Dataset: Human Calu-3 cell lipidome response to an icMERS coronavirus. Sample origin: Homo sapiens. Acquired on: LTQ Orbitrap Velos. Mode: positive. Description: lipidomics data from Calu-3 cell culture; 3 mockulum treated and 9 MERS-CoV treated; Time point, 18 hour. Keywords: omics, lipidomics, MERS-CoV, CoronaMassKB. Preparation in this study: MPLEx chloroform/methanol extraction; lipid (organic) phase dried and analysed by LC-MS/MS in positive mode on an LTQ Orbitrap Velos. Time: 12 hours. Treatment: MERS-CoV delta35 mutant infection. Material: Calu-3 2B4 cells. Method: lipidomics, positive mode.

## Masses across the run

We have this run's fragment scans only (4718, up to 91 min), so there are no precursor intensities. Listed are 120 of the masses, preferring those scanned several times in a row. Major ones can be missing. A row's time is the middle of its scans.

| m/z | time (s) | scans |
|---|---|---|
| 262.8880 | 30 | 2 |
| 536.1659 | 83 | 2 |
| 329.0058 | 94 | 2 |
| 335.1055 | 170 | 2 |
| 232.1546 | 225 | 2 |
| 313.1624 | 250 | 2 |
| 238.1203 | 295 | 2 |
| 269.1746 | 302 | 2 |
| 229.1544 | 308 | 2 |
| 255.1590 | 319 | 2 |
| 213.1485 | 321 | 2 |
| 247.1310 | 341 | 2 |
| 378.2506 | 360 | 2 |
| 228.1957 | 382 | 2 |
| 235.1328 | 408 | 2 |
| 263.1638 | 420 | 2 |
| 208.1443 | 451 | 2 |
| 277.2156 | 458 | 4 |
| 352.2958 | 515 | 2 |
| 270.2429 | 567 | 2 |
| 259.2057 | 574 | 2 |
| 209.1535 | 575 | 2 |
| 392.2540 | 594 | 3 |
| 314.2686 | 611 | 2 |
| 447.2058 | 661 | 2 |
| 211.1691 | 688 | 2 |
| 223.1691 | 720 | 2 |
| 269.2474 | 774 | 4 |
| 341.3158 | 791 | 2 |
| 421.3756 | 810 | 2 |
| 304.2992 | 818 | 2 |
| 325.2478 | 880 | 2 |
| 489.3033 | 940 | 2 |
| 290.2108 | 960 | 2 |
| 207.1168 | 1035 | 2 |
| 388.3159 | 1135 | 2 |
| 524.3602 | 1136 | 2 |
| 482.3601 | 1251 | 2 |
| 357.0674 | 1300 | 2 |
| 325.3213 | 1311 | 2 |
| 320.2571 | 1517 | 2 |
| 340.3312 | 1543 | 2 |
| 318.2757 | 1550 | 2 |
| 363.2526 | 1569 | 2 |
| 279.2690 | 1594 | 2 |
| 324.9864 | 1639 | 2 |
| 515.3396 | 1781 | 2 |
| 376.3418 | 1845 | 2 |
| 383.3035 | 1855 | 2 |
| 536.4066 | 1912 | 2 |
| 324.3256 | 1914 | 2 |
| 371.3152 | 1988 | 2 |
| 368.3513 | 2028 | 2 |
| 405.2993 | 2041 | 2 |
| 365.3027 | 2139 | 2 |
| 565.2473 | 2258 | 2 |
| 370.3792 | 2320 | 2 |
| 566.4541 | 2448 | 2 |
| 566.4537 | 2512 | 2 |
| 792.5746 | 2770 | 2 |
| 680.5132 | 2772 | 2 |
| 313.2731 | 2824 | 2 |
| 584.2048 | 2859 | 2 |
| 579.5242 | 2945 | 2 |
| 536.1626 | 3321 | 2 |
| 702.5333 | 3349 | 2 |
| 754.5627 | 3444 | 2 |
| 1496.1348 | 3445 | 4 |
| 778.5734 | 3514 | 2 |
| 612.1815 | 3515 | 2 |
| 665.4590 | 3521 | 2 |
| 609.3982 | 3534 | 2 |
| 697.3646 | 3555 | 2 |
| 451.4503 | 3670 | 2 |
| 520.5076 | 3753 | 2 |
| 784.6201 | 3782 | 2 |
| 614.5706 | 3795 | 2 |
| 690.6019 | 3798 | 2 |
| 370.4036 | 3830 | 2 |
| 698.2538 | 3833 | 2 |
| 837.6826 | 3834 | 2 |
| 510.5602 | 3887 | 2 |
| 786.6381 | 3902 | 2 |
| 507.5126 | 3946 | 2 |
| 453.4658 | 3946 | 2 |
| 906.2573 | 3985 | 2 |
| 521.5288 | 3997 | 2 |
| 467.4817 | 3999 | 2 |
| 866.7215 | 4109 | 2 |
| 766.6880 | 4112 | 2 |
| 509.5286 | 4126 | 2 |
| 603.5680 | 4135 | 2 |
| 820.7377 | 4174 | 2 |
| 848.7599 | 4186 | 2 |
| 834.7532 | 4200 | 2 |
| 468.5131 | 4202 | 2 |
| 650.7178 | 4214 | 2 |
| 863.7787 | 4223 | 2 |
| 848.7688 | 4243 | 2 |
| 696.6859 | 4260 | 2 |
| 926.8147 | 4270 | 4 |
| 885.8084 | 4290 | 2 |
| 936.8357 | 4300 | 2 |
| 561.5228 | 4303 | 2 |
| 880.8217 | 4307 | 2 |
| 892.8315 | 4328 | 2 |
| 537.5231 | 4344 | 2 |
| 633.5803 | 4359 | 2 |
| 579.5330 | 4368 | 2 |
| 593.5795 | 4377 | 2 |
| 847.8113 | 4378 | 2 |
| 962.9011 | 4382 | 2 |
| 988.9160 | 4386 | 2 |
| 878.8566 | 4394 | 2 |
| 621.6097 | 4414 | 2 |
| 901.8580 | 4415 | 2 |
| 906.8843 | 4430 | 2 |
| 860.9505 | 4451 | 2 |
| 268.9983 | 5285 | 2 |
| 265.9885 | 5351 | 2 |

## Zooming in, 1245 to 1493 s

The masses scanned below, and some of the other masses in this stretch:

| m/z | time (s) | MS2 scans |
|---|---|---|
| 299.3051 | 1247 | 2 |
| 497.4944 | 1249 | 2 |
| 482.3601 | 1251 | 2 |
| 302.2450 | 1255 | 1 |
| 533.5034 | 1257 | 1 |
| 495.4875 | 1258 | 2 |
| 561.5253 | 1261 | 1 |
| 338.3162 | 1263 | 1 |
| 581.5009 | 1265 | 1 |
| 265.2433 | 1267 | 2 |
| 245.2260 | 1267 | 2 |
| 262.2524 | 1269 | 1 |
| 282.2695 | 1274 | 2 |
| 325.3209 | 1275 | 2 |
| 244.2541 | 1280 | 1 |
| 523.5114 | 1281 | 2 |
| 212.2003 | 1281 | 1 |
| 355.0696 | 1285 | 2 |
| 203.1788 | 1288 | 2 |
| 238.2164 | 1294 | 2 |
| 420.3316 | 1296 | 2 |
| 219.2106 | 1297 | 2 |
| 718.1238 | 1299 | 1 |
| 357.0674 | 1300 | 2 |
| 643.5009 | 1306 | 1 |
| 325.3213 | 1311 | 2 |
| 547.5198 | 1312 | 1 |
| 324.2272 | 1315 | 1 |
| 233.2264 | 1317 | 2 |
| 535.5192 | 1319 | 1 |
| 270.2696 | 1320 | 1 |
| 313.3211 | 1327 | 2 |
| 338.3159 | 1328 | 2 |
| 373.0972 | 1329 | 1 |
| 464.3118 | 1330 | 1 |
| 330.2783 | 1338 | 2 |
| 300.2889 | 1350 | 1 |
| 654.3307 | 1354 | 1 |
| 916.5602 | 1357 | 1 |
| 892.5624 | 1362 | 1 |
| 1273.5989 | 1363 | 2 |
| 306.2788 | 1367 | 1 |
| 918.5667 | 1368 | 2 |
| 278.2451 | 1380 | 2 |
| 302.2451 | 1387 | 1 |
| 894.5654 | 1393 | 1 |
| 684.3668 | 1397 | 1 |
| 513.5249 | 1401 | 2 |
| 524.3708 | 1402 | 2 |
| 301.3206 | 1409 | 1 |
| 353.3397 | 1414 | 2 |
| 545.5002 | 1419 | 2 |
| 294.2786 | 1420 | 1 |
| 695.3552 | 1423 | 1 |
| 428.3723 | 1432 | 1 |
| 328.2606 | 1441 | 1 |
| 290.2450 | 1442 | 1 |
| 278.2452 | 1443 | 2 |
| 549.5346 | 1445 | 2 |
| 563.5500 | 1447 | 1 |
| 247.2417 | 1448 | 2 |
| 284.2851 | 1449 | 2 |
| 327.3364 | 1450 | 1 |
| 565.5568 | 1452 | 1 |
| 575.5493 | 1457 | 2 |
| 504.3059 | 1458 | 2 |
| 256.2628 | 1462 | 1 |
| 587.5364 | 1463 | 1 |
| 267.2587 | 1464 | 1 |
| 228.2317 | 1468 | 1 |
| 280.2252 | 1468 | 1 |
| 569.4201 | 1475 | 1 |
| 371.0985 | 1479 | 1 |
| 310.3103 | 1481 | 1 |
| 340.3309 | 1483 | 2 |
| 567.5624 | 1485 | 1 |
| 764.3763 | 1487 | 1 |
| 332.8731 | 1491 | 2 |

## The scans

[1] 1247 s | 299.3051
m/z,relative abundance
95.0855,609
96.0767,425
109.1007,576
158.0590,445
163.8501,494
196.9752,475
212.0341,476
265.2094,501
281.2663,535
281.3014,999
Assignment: Ion formula probably C18H39N2O+. This ion alone may not settle the call.

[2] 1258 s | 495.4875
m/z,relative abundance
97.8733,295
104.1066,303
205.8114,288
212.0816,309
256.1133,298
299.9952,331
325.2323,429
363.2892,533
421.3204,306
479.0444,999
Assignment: Ion formula probably C31H63N2O2+. This scan alone may not settle the call.

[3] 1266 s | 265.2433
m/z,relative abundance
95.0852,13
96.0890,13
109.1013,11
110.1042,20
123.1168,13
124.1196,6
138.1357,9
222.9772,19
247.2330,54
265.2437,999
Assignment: Mass differences fit H2O to 247.2330.

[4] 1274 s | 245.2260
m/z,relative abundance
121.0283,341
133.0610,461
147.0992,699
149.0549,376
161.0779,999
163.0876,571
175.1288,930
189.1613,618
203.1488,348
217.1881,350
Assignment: Ion formula C18H29+; adduct and structure open. May be an in-source fragment. Much of the strong signal is not assigned to this ion.

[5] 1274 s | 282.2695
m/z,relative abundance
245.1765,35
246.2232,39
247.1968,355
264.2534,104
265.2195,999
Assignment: Ion formula probably C18H34NO+. What was isolated is the M+2 isotope of that ion.

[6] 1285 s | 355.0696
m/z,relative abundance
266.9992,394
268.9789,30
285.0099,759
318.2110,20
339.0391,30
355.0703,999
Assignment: Likely siloxane background ion.

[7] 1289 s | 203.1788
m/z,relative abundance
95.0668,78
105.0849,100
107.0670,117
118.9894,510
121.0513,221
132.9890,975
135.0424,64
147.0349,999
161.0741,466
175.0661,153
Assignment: Ion formula C15H23+; adduct and structure open. This scan alone may not settle the call. Much of the strong signal is not assigned to this ion.

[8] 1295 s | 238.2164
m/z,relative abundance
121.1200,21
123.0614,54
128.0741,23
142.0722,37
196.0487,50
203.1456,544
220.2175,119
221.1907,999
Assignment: Ion formula probably C15H28NO+.
Peak formulas, by exact mass: 221.1907 = C15H25O+

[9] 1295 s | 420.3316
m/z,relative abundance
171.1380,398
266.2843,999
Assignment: Ion formula probably C22H46NO6+.
Peak formulas, by exact mass: 266.2843 = C18H36N+; 171.1380 = C10H19O2+

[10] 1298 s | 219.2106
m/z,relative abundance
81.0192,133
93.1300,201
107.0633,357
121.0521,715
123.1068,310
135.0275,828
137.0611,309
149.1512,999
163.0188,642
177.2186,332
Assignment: Ion formula C16H27+; adduct and structure open. This scan alone may not settle the call. Much of the strong signal is not assigned to this ion.

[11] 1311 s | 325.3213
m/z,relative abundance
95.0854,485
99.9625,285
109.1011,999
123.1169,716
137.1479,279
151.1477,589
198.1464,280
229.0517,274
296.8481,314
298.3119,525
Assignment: Ion formula probably C20H41N2O+.
Peak formulas, by exact mass: 151.1477 = C11H19+; 123.1169 = C9H15+; 109.1011 = C8H13+; 95.0854 = C7H11+
Candidates for C20H40N2O [M+H]+, with the chance of each: [(Z)-nonadec-9-enyl]urea, CCCCCCCCCC=CCCCCCCCCNC(N)=O, p=10%; other, p=90%

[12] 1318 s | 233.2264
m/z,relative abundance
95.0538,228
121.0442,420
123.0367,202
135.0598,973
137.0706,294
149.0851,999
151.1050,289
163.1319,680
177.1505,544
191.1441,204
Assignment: Ion formula C17H29+; adduct and structure open. This scan alone may not settle the call. Much of the strong signal is not assigned to this ion.

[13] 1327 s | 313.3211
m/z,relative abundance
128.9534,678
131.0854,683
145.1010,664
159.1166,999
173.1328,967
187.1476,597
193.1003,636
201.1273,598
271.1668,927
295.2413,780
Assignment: Ion formula probably C19H41N2O+. The call may need more than this one scan.

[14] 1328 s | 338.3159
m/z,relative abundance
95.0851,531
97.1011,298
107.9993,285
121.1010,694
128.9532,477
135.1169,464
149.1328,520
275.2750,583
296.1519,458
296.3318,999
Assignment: Low-mass fragments fit 149.1328 C11H17+, 135.1169 C10H15+, 121.1010 C9H13+, 97.1011 C7H13+, 95.0851 C7H11+.

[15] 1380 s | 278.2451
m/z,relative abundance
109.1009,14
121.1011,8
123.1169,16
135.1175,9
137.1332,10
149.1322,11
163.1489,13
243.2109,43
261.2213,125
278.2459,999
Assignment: Ion formula probably C16H33NNaO+. This ion alone may not settle the call.

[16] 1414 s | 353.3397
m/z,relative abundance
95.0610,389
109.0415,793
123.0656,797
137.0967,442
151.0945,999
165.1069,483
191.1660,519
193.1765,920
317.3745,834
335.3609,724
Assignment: Ion formula C23H45O2+; adduct and structure open. This scan alone may not settle the call. Much of the strong signal is not assigned to this ion.

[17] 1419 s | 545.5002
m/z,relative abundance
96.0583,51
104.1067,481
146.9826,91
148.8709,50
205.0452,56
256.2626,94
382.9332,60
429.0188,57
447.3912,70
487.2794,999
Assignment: Ion formula probably C33H66N2NaO2+. This ion alone may not settle the call. Much of the strong signal is not assigned to this ion.

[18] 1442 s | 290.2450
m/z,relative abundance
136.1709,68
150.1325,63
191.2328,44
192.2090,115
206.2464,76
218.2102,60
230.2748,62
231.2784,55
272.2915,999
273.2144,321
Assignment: Ion formula probably C17H33NNaO+. This ion alone may not settle the call. Much of the strong signal is not assigned to this ion.

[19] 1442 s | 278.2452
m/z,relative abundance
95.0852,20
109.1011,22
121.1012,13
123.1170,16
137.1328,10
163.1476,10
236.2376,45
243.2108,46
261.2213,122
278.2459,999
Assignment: Ion formula probably C16H33NNaO+. This ion alone may not settle the call.

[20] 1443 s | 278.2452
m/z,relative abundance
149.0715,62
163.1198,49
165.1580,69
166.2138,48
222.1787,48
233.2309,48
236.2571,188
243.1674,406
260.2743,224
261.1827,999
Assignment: Ion formula probably C16H33NNaO+. This ion alone may not settle the call. Much of the strong signal is not assigned to this ion.

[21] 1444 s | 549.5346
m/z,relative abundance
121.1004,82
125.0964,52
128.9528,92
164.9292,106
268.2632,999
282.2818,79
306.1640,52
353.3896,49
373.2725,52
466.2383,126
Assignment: Ion formula probably C35H69N2O2+.
Peak formulas, by exact mass: 353.3896 = C23H49N2+; 268.2632 = C17H34NO+; 125.0964 = C8H13O+; 121.1004 = C9H13+

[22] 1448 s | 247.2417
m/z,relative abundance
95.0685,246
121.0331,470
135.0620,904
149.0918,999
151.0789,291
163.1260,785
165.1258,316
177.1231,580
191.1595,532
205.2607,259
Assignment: Ion formula C18H31+; adduct and structure open. This scan alone may not settle the call. Much of the strong signal is not assigned to this ion.

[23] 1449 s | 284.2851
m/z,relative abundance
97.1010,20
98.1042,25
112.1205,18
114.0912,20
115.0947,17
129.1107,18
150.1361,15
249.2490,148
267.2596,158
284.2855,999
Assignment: Mass differences fit NH3 to 267.2596, H2O + NH3 to 249.2490.

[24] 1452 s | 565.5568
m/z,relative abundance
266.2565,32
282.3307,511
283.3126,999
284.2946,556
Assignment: Ion formula probably C36H71N2O2+. What was isolated is the M+2 isotope of that ion.

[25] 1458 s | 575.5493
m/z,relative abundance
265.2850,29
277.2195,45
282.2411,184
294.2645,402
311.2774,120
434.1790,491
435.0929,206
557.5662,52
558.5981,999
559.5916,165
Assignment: Ion formula C37H71N2O2+; adduct and structure open. This scan alone may not settle the call. Much of the strong signal is not assigned to this ion.

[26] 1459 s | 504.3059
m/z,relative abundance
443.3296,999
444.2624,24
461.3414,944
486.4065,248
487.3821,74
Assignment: Ion formula probably C23H48NNaO7P+. This scan alone may not settle the call. Much of the strong signal is not assigned to this ion.

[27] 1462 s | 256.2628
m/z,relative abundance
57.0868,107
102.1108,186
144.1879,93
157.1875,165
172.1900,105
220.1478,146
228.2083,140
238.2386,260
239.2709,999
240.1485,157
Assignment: Ion formula probably C16H34NO+. Much of the strong signal is not assigned to this ion.

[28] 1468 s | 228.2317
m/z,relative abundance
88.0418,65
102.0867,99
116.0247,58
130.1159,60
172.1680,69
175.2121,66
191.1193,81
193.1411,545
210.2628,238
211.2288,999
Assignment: Ion formula probably C14H30NO+.

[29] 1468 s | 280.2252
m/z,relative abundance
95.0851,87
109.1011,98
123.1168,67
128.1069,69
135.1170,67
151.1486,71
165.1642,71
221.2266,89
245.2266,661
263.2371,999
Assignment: Low-mass fragments fit 128.1069 C7H14NO+, 123.1168 C9H15+, 109.1011 C8H13+, 95.0851 C7H11+.

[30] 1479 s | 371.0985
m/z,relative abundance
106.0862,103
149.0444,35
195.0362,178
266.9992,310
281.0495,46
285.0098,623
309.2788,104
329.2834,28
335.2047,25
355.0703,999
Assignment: Likely siloxane background ion.

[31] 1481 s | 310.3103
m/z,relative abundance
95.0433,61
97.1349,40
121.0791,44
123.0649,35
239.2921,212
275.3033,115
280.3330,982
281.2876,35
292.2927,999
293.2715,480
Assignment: Ion formula probably C20H40NO+. Much of the strong signal is not assigned to this ion.

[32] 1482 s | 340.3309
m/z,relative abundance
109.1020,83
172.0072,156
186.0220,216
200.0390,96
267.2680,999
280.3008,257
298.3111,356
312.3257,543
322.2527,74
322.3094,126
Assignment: Candidate ion formulas, none certain: C20H42N3O+ 0.22.

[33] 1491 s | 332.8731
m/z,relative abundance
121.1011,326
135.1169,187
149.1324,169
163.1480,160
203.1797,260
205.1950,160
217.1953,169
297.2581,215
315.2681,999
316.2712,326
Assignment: Low-mass fragments fit 121.1011 C9H13+.

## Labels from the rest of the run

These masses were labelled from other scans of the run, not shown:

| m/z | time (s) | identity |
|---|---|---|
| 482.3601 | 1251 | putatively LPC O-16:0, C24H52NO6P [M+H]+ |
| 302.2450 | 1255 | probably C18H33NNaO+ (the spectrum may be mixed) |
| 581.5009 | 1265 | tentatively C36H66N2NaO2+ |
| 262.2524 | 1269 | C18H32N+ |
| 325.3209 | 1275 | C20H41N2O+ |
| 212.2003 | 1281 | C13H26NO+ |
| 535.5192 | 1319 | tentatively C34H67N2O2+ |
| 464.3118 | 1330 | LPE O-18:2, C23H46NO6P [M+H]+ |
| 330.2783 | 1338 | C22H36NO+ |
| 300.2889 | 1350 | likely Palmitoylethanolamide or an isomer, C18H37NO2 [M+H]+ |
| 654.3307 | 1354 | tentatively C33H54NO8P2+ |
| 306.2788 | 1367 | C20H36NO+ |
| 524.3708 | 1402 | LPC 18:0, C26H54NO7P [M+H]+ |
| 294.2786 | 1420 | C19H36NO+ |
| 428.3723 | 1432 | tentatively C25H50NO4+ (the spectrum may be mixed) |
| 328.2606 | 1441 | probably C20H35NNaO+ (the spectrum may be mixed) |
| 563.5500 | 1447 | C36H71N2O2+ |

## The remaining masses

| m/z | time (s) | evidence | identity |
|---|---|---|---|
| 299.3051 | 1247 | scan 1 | tentatively C18H39N2O+ |
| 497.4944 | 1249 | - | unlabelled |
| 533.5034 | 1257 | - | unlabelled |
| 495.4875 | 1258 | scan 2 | tentatively C31H63N2O2+ |
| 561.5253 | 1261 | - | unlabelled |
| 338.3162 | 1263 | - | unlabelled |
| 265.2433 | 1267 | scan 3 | unlabelled |
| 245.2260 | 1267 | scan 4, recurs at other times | probably C18H29+ (the spectrum may be mixed) (perhaps background, or a peak's tail) |
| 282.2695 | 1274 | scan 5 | perhaps an isotope peak of C18H34NO+ |
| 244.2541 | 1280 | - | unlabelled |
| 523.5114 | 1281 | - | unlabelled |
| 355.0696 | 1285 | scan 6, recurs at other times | probably a siloxane background ion (perhaps background, or a peak's tail) |
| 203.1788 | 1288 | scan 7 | probably C15H23+ (the spectrum may be mixed) |
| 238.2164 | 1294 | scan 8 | tentatively C15H28NO+ |
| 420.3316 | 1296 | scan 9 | tentatively C22H46NO6+ |
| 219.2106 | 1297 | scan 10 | probably C16H27+ (the spectrum may be mixed) |
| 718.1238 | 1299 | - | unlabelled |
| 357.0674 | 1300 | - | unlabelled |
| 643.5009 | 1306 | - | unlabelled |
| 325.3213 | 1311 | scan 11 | tentatively C20H41N2O+ |
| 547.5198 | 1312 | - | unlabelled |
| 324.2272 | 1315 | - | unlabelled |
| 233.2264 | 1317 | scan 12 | probably C17H29+ (the spectrum may be mixed) |
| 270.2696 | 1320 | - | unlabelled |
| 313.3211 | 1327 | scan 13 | tentatively C19H41N2O+ |
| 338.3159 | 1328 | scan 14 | unlabelled |
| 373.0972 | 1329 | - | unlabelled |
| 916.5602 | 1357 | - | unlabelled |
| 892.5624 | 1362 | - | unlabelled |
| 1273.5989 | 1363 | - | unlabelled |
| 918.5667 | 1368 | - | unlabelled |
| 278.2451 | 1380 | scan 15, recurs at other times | tentatively C16H33NNaO+ (perhaps background, or a peak's tail) |
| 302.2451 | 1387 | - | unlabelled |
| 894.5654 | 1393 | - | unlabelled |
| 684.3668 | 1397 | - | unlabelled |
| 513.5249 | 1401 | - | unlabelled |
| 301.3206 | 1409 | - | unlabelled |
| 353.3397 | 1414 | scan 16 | probably C23H45O2+ (the spectrum may be mixed) |
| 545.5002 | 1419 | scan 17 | tentatively C33H66N2NaO2+ (the spectrum may be mixed) |
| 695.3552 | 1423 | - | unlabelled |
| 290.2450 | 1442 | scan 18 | tentatively C17H33NNaO+ (the spectrum may be mixed) |
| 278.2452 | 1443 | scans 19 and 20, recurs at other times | tentatively C16H33NNaO+ (perhaps background, or a peak's tail) |
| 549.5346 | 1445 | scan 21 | tentatively C35H69N2O2+ |
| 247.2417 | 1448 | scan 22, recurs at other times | probably C18H31+ (the spectrum may be mixed) (perhaps background, or a peak's tail) |
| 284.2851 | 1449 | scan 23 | unlabelled |
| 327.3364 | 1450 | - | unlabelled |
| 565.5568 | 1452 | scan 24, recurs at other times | perhaps an isotope peak of C36H71N2O2+ (perhaps background, or a peak's tail) |
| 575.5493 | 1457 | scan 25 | probably C37H71N2O2+ (the spectrum may be mixed) |
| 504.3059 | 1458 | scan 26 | tentatively C23H48NNaO7P+ (the spectrum may be mixed) |
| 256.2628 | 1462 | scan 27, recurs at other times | tentatively C16H34NO+ (the spectrum may be mixed) (perhaps background, or a peak's tail) |
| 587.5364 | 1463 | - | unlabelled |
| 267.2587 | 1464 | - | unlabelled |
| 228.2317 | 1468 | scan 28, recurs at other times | tentatively C14H30NO+ (perhaps background, or a peak's tail) |
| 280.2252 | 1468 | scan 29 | unlabelled |
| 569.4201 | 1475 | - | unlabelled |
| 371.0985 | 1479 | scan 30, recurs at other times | probably a siloxane background ion (perhaps background, or a peak's tail) |
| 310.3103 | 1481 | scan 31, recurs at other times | tentatively C20H40NO+ (the spectrum may be mixed) (perhaps background, or a peak's tail) |
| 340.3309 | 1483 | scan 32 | unlabelled |
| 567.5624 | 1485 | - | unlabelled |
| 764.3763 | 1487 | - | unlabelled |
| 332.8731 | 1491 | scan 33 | unlabelled |